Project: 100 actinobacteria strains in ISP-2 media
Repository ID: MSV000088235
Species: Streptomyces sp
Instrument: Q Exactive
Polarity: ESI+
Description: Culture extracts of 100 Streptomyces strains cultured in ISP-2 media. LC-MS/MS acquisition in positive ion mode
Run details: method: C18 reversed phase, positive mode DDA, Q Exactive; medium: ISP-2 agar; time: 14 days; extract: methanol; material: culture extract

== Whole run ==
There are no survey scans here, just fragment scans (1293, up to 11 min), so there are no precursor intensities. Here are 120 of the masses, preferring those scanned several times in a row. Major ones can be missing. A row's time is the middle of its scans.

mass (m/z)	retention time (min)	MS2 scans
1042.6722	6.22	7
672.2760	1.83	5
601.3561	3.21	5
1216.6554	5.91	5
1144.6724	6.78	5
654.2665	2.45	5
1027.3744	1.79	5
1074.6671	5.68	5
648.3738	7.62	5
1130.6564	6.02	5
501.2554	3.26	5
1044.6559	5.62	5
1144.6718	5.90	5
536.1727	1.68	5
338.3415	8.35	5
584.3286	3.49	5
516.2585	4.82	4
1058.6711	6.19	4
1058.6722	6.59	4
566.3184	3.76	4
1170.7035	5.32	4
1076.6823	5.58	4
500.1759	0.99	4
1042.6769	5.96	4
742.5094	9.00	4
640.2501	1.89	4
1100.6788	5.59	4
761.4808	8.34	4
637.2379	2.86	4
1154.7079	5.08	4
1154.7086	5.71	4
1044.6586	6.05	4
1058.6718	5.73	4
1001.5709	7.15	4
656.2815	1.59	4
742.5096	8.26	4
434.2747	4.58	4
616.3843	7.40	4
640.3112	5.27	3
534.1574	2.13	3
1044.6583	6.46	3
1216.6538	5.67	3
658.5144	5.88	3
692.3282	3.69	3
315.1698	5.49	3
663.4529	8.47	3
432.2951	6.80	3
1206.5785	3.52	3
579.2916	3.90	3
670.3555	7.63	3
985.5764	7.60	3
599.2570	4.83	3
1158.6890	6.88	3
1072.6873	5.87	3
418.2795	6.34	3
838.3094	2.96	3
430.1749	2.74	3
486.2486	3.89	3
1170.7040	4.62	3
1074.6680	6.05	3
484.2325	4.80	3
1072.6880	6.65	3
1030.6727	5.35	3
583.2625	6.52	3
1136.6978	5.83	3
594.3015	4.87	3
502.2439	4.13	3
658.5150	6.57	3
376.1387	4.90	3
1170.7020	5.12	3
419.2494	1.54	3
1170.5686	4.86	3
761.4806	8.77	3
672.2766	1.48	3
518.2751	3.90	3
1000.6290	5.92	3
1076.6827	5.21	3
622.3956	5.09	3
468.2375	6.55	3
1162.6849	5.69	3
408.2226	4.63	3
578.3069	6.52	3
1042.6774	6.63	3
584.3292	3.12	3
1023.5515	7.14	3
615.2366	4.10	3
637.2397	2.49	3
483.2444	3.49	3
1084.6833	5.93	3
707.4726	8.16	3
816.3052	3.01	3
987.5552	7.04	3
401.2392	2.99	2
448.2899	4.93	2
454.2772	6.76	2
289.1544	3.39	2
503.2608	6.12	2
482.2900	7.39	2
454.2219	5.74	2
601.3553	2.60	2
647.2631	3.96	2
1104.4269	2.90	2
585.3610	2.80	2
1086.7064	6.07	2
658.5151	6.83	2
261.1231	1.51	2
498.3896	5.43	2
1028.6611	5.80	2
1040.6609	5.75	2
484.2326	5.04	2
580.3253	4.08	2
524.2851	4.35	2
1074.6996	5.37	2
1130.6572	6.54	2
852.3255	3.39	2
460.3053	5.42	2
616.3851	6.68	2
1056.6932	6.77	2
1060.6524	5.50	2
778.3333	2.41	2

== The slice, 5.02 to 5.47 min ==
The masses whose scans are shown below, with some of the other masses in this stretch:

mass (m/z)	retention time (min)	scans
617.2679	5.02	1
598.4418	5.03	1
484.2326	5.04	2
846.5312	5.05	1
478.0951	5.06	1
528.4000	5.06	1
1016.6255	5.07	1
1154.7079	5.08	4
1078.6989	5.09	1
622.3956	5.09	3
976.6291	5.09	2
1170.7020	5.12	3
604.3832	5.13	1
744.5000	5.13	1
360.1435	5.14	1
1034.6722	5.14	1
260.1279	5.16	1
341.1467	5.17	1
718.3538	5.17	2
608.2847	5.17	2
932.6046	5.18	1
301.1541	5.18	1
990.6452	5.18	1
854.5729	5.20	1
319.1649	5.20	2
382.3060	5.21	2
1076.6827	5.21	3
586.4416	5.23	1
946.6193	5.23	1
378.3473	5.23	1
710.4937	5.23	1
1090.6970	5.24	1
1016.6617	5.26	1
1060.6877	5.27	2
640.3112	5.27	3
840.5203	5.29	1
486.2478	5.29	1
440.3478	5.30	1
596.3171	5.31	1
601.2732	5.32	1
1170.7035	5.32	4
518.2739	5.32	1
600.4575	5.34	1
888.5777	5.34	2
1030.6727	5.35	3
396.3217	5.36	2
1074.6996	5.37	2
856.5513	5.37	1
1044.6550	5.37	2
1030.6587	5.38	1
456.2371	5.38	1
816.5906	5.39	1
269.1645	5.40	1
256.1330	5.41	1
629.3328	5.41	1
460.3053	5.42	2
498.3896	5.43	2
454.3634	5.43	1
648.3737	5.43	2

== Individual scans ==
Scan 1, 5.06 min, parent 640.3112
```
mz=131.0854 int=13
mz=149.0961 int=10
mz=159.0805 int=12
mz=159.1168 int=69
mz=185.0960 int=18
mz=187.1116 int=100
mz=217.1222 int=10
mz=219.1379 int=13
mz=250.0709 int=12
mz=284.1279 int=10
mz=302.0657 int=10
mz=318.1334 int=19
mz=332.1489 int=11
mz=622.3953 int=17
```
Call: Formula candidates: C35H46NO10+ 0.52. If C35H46NO10+: fragments: 318.1334 C17H20NO5+, 187.1116 C13H15O+, 185.0960 C13H13O+, 159.1168 C12H15+.

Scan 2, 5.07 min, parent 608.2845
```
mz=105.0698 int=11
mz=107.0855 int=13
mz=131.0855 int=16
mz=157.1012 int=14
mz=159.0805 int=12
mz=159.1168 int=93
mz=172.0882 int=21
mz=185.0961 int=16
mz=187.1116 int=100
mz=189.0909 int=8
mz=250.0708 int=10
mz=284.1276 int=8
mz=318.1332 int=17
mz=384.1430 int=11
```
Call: Formula candidates: C34H42NO9+ 0.62. If C34H42NO9+: fragment formulas: 318.1332 C17H20NO5+, 187.1116 C13H15O+, 185.0961 C13H13O+, 159.1168 C12H15+.

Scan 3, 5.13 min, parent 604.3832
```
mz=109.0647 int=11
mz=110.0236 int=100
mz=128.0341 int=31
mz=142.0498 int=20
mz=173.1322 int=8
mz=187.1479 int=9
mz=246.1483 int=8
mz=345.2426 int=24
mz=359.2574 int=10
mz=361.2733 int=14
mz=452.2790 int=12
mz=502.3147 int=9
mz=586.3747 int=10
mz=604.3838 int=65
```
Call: Assigned ions: 345.2426 C22H33O3+, 142.0498 C6H8NO3+, 128.0341 C5H6NO3+, 110.0236 C5H4NO2+. The ion is C34H54NO8+. Estimated probability 0.91.

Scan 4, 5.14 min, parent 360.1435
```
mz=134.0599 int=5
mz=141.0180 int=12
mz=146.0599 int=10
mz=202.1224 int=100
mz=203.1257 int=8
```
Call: Fragments: 202.1224 C13H16NO+, 146.0599 C9H8NO+, 141.0180 C6H5O4+, 134.0599 C8H8NO+. Best ion formula, uncertain: C19H22NO6+. Estimated probability 0.73.

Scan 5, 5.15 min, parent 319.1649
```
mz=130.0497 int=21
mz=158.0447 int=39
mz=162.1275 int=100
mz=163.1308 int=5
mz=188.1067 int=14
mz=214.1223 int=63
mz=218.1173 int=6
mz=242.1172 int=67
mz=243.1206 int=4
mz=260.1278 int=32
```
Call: Peaks explained: 260.1278 C15H18NO3+, 242.1172 C15H16NO2+, 214.1223 C14H16NO+, 162.1275 C11H16N+, 158.0447 C6H8NO4+, 130.0497 C5H8NO3+. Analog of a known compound (CC(=O)NC(CC(=O)c1ccccc1N)C(=O)O); mass difference +68.0626, +C5H8. So [M+H]+ of C17H22N2O4. The scaffold is a hypothesis.

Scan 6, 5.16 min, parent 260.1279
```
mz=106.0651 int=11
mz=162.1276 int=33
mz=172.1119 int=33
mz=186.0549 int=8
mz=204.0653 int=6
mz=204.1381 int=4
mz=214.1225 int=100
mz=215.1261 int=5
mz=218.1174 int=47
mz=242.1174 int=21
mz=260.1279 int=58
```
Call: The ion is C15H18NO3+. Estimated probability 1.00.

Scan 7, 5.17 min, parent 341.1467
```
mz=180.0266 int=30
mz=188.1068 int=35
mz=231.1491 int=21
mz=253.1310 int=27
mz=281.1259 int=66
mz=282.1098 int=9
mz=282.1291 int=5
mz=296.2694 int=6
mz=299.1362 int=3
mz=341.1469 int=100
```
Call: Appears at about the same time as scan 5, and the two masses fit one molecule, C17H22N2O4, as [M+H]+ there and [M+Na]+ here. That would make the ion C17H22N2NaO4+.

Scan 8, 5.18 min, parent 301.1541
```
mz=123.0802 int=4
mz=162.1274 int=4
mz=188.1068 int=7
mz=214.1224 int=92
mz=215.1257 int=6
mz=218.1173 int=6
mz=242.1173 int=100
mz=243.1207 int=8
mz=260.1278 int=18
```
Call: Comes out with scan 5, and together they fit one molecule, C17H22N2O4, as [M+H]+ there and [M+H-H2O]+ here. The ion is then C17H21N2O3+.

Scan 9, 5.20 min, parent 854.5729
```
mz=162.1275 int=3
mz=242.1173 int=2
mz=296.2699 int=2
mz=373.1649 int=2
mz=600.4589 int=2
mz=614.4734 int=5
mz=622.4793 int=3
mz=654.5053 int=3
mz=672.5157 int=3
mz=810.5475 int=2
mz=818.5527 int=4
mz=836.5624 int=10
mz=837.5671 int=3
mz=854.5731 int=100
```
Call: Neutral losses: H2O to 836.5624, 2 H2O to 818.5527. By mass alone: 162.1275 C11H16N+.

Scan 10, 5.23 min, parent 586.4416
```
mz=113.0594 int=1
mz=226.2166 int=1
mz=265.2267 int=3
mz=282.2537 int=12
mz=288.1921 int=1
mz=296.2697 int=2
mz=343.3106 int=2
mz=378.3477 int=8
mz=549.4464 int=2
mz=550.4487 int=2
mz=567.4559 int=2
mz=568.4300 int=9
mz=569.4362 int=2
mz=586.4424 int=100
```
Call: Neutral losses: H2O to 568.4300. Formula candidates: C31H60N3O7+ 0.86. If right, neutral C31H59N3O7, [M+H]+. If C31H60N3O7+: fragment formulas: 568.4300 C31H58N3O6+, 378.3477 C23H44N3O+, 296.2697 C17H34N3O+, 282.2537 C16H32N3O+, 265.2267 C16H29N2O+, 226.2166 C14H28NO+.

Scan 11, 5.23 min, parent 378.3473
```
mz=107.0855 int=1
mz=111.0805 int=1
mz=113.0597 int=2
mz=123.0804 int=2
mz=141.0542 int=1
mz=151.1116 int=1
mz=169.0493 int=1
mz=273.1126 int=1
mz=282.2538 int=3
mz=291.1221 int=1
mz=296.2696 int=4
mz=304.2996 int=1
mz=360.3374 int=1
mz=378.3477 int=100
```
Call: Peaks explained: 296.2696 C17H34N3O+, 282.2538 C16H32N3O+, 123.0804 C8H11O+, 111.0805 C7H11O+. C23H44N3O+; most likely C23H43N3O as [M+H]+. No structure assigned. Estimated probability 0.91.

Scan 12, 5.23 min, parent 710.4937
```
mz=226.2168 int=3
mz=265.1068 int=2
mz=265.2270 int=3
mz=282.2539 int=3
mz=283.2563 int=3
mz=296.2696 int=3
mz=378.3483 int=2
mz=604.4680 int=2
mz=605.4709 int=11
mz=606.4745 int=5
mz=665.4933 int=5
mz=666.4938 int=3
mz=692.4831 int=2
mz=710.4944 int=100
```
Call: Neutral losses: H2O to 692.4831.

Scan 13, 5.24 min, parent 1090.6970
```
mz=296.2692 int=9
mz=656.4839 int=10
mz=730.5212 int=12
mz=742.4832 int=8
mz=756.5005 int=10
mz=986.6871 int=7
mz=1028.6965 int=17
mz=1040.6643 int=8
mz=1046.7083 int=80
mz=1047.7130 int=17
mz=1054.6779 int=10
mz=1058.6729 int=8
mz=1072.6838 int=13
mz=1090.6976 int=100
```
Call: Neutral losses: 2 H2O to 1054.6779, CO2 to 1046.7083. Fragments: 1046.7083 C54H100N3O16+, 1028.6965 C54H98N3O15+, 730.5212 C38H72N3O10+. C55H100N3O18+; most likely C55H99N3O18 as [M+H]+. No structure assigned. Estimated probability 0.79.

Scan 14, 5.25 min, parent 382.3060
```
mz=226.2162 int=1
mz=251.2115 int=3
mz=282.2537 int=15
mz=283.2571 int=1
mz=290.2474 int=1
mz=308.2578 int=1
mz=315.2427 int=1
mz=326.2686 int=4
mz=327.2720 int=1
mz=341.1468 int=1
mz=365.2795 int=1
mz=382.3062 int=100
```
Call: Fragments: 326.2686 C19H36NO3+, 282.2537 C16H32N3O+, 251.2115 C15H27N2O+. C21H40N3O3+; most likely C21H39N3O3 as [M+H]+. No structure assigned. Estimated probability 0.87.

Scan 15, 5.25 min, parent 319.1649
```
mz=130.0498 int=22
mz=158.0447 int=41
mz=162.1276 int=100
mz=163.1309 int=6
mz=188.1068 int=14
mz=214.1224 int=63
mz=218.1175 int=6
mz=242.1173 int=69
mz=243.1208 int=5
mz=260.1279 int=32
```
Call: Fragment formulas: 242.1173 C15H16NO2+, 214.1224 C14H16NO+, 162.1276 C11H16N+. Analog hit: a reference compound | CC(=O)NC(CC(=O)c1ccccc1N)C(=O)O | [M+H]+ | delta +68.0626 | +C5H8. So [M+H]+ of C17H22N2O4. The formula is firmer than the structure.

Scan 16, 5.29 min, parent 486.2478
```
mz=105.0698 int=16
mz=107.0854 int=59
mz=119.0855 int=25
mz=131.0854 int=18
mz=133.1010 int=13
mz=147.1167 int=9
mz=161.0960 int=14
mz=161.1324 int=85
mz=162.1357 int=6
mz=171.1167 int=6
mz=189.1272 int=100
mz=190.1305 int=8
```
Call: Fragment formulas: 189.1272 C13H17O+, 161.1324 C12H17+, 119.0855 C9H11+, 107.0854 C8H11+. Level 4: C27H36NO7+.

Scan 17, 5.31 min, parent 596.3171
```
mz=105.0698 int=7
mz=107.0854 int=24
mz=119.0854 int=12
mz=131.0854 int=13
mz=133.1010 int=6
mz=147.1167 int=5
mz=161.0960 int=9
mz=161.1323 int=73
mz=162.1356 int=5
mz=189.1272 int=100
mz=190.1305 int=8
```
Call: C29H46N3O10+; most likely C29H42N2O10 as [M+NH4]+. No structure assigned. This ion alone may not settle the call. Estimated probability 0.90.

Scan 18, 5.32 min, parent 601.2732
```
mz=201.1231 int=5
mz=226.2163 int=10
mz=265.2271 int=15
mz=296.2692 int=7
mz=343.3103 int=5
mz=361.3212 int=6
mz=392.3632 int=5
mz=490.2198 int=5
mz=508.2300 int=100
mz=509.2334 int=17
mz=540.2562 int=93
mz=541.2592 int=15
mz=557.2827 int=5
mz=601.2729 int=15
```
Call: Comes out with scan 17, and together they fit one molecule, C29H42N2O10, as [M+NH4]+ there and [M+Na]+ here. So this ion is probably C29H42N2NaO10+.

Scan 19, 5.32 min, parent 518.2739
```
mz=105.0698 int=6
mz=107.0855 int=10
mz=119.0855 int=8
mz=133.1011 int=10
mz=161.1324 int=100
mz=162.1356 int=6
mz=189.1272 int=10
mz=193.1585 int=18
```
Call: Formula candidates: C28H40NO8+ 0.76. If C28H40NO8+: fragments: 193.1585 C13H21O+, 189.1272 C13H17O+, 161.1324 C12H17+, 133.1011 C10H13+, 119.0855 C9H11+, 107.0855 C8H11+.

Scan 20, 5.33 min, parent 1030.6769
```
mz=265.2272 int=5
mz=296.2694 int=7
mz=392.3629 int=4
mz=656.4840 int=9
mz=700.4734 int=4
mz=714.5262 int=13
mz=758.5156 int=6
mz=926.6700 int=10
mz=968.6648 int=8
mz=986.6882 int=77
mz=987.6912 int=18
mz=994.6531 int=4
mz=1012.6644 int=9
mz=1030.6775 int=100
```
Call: Neutral losses: H2O to 1012.6644, CO2 to 986.6882.

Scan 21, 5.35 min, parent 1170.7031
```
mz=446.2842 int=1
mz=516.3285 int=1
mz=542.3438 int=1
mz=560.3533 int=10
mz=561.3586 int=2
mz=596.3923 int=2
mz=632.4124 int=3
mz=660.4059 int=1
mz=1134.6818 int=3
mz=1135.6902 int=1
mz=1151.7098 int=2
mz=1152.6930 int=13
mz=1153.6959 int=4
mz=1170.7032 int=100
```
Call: Neutral losses: H2O to 1152.6930, 2 H2O to 1134.6818.

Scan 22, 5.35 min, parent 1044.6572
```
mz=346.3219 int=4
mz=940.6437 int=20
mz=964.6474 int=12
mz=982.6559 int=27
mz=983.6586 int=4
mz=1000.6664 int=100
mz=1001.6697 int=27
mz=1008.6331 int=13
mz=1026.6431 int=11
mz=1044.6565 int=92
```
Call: Neutral losses: CO2 to 1000.6664. Assigned product ions: 1000.6664 C52H94N3O15+, 982.6559 C52H92N3O14+. [M+H]+ of C53H93N3O17; a weak lead is Neocopiamycin A, CC(CCCC=CCCCNC(=N)N)CC(C)C1OC(=O)C=CC(C)C(O)CC(O)C(C)C(O)CCC(C)C(O)CC2(O)OC(CC(OC(=O)CC(=O)O)CC(O)CC(O)C(C)C(O)C=CC1C)CC(O)C2O or something close to it. Estimated probability 0.53. Class: Macrolides and analogues.
Candidates for C53H93N3O17 [M+H]+, with the chance of each:
  Neocopiamycin A, CC(CCCC=CCCCNC(=N)N)CC(C)C1OC(=O)C=CC(C)C(O)CC(O)C(C)C(O)CCC(C)C(O)CC2(O)OC(CC(OC(=O)CC(=O)O)CC(O)CC(O)C(C)C(O)C=CC1C)CC(O)C2O: 45%
  CNC(=N)NCCCC=CCCCC(C)CC(C)C1CC=CC(O)C(C)C(O)CC(O)CC(OC(=O)CC(=O)O)CC2CC(O)C(O)C(O)(CC(O)C(C)CCC(O)C(C)C(O)CC(O)C(C)C=CC(=O)O1)O2 (in silico): 3%
  none of these: 52%

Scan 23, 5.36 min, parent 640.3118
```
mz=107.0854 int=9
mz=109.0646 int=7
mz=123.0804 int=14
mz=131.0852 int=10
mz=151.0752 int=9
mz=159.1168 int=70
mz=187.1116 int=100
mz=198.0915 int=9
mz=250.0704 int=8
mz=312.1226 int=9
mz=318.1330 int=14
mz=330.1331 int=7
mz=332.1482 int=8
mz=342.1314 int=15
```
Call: By mass alone: 159.1168 C12H15+, 151.0752 C9H11O2+, 131.0852 C10H11+, 123.0804 C8H11O+, 107.0854 C8H11+. Formula candidates: C35H46NO10+ 0.46.

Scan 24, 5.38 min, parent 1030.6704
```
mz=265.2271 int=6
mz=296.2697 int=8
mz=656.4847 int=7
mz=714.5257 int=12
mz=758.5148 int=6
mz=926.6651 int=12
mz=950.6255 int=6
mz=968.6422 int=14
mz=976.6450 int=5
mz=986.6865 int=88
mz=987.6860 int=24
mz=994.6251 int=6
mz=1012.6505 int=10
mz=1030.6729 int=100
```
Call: Best ion formula, uncertain: C53H94N3O16+. What was isolated is the M+2 isotope of that ion.

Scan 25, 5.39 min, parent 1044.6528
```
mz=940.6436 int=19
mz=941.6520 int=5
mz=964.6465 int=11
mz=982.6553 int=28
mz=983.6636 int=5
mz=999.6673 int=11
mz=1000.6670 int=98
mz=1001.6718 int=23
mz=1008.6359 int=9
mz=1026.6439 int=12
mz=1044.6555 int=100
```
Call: Neutral losses: H2O to 1026.6439. Assigned ions: 1026.6439 C53H92N3O16+, 1000.6670 C52H94N3O15+, 982.6553 C52H92N3O14+, 964.6465 C52H90N3O13+. [M+H]+ of C53H93N3O17; a weak lead is Neocopiamycin A, CC(CCCC=CCCCNC(=N)N)CC(C)C1OC(=O)C=CC(C)C(O)CC(O)C(C)C(O)CCC(C)C(O)CC2(O)OC(CC(OC(=O)CC(=O)O)CC(O)CC(O)C(C)C(O)C=CC1C)CC(O)C2O or something close to it. Estimated probability 0.53. Class: Macrolides and analogues.
Candidates for C53H93N3O17 [M+H]+, with the chance of each:
  Neocopiamycin A, CC(CCCC=CCCCNC(=N)N)CC(C)C1OC(=O)C=CC(C)C(O)CC(O)C(C)C(O)CCC(C)C(O)CC2(O)OC(CC(OC(=O)CC(=O)O)CC(O)CC(O)C(C)C(O)C=CC1C)CC(O)C2O: 45%
  CNC(=N)NCCCC=CCCCC(C)CC(C)C1CC=CC(O)C(C)C(O)CC(O)CC(OC(=O)CC(=O)O)CC2CC(O)C(O)C(O)(CC(O)C(C)CCC(O)C(C)C(O)CC(O)C(C)C=CC(=O)O1)O2 (in silico): 3%
  none of these: 52%

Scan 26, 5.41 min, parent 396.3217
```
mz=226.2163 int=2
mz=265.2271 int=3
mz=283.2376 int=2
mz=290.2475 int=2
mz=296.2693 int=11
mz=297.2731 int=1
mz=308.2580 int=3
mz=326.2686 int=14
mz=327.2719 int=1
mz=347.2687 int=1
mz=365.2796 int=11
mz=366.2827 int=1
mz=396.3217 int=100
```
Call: Neutral losses: CH5N to 365.2796. Assigned ions: 326.2686 C19H36NO3+, 296.2693 C17H34N3O+. C22H42N3O3+; most likely C22H41N3O3 as [M+H]+. No structure assigned. Estimated probability 0.75.

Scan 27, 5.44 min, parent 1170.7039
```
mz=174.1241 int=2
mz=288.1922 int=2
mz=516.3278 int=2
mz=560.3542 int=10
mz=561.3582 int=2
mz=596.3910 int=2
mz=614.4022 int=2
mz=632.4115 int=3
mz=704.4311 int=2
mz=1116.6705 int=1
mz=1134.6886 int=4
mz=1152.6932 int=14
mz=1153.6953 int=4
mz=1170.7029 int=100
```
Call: Neutral losses: H2O to 1152.6932. By mass alone: 174.1241 C7H16N3O2+.

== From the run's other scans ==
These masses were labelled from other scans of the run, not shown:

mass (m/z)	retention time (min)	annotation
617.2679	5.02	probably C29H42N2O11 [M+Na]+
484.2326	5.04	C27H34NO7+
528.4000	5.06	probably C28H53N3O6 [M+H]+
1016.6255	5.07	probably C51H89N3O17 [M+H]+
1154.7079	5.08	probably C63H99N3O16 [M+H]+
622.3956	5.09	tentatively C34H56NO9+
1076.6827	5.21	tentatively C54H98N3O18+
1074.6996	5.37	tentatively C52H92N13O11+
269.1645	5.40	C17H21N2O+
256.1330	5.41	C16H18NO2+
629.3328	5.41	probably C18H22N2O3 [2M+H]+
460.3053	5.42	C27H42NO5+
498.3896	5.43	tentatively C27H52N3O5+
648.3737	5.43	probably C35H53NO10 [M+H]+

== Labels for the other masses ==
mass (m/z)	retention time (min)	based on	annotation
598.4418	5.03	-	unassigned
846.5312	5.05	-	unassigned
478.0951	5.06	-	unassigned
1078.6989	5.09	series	likely an ethoxylated polymer, one of a series with steps of C2H4O
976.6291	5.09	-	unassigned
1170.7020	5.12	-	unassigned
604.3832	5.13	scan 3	C34H54NO8+
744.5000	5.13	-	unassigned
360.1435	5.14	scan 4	tentatively C19H22NO6+
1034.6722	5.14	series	likely an ethoxylated polymer, one of a series with steps of C2H4O
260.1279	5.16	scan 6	C15H18NO3+
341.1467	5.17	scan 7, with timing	probably [M+Na]+ of the molecule that gives 319.1649 (C17H22N2O4)
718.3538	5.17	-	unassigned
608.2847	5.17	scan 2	unassigned
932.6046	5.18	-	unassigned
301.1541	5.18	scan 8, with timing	probably [M+H-H2O]+ of the molecule that gives 319.1649 (C17H22N2O4)
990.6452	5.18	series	likely an ethoxylated polymer, one of a series with steps of C2H4O
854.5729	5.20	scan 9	unassigned
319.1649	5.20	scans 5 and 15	probably C17H22N2O4 [M+H]+
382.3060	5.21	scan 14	probably C21H39N3O3 [M+H]+
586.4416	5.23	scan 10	unassigned
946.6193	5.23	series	likely an ethoxylated polymer, one of a series with steps of C2H4O
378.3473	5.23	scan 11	probably C23H43N3O [M+H]+
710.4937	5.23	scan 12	unassigned
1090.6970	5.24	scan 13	probably C55H99N3O18 [M+H]+
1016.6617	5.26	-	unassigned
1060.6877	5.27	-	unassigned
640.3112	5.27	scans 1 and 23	unassigned
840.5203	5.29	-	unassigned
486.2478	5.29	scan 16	C27H36NO7+
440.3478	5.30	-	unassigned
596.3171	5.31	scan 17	probably C29H42N2O10 [M+NH4]+
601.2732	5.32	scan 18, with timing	probably [M+Na]+ of the molecule that gives 596.3171 (C29H42N2O10)
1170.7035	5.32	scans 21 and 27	unassigned
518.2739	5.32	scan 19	unassigned
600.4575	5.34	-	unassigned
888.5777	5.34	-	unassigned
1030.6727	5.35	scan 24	perhaps an isotope peak of C53H94N3O16+
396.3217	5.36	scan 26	probably C22H41N3O3 [M+H]+
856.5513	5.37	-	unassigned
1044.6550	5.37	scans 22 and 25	tentatively Neocopiamycin A or an isomer, C53H93N3O17 [M+H]+
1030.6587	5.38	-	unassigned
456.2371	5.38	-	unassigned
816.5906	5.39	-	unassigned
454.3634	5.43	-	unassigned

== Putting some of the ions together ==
- At 5.20 min, 3 masses probably come from one molecule, C17H22N2O4: 319.1649 [M+H]+, 341.1467 [M+Na]+ and 301.1541 [M+H-H2O]+.
- At 5.31 min, 2 masses probably come from one molecule, C29H42N2O10: 596.3171 [M+NH4]+ and 601.2732 [M+Na]+.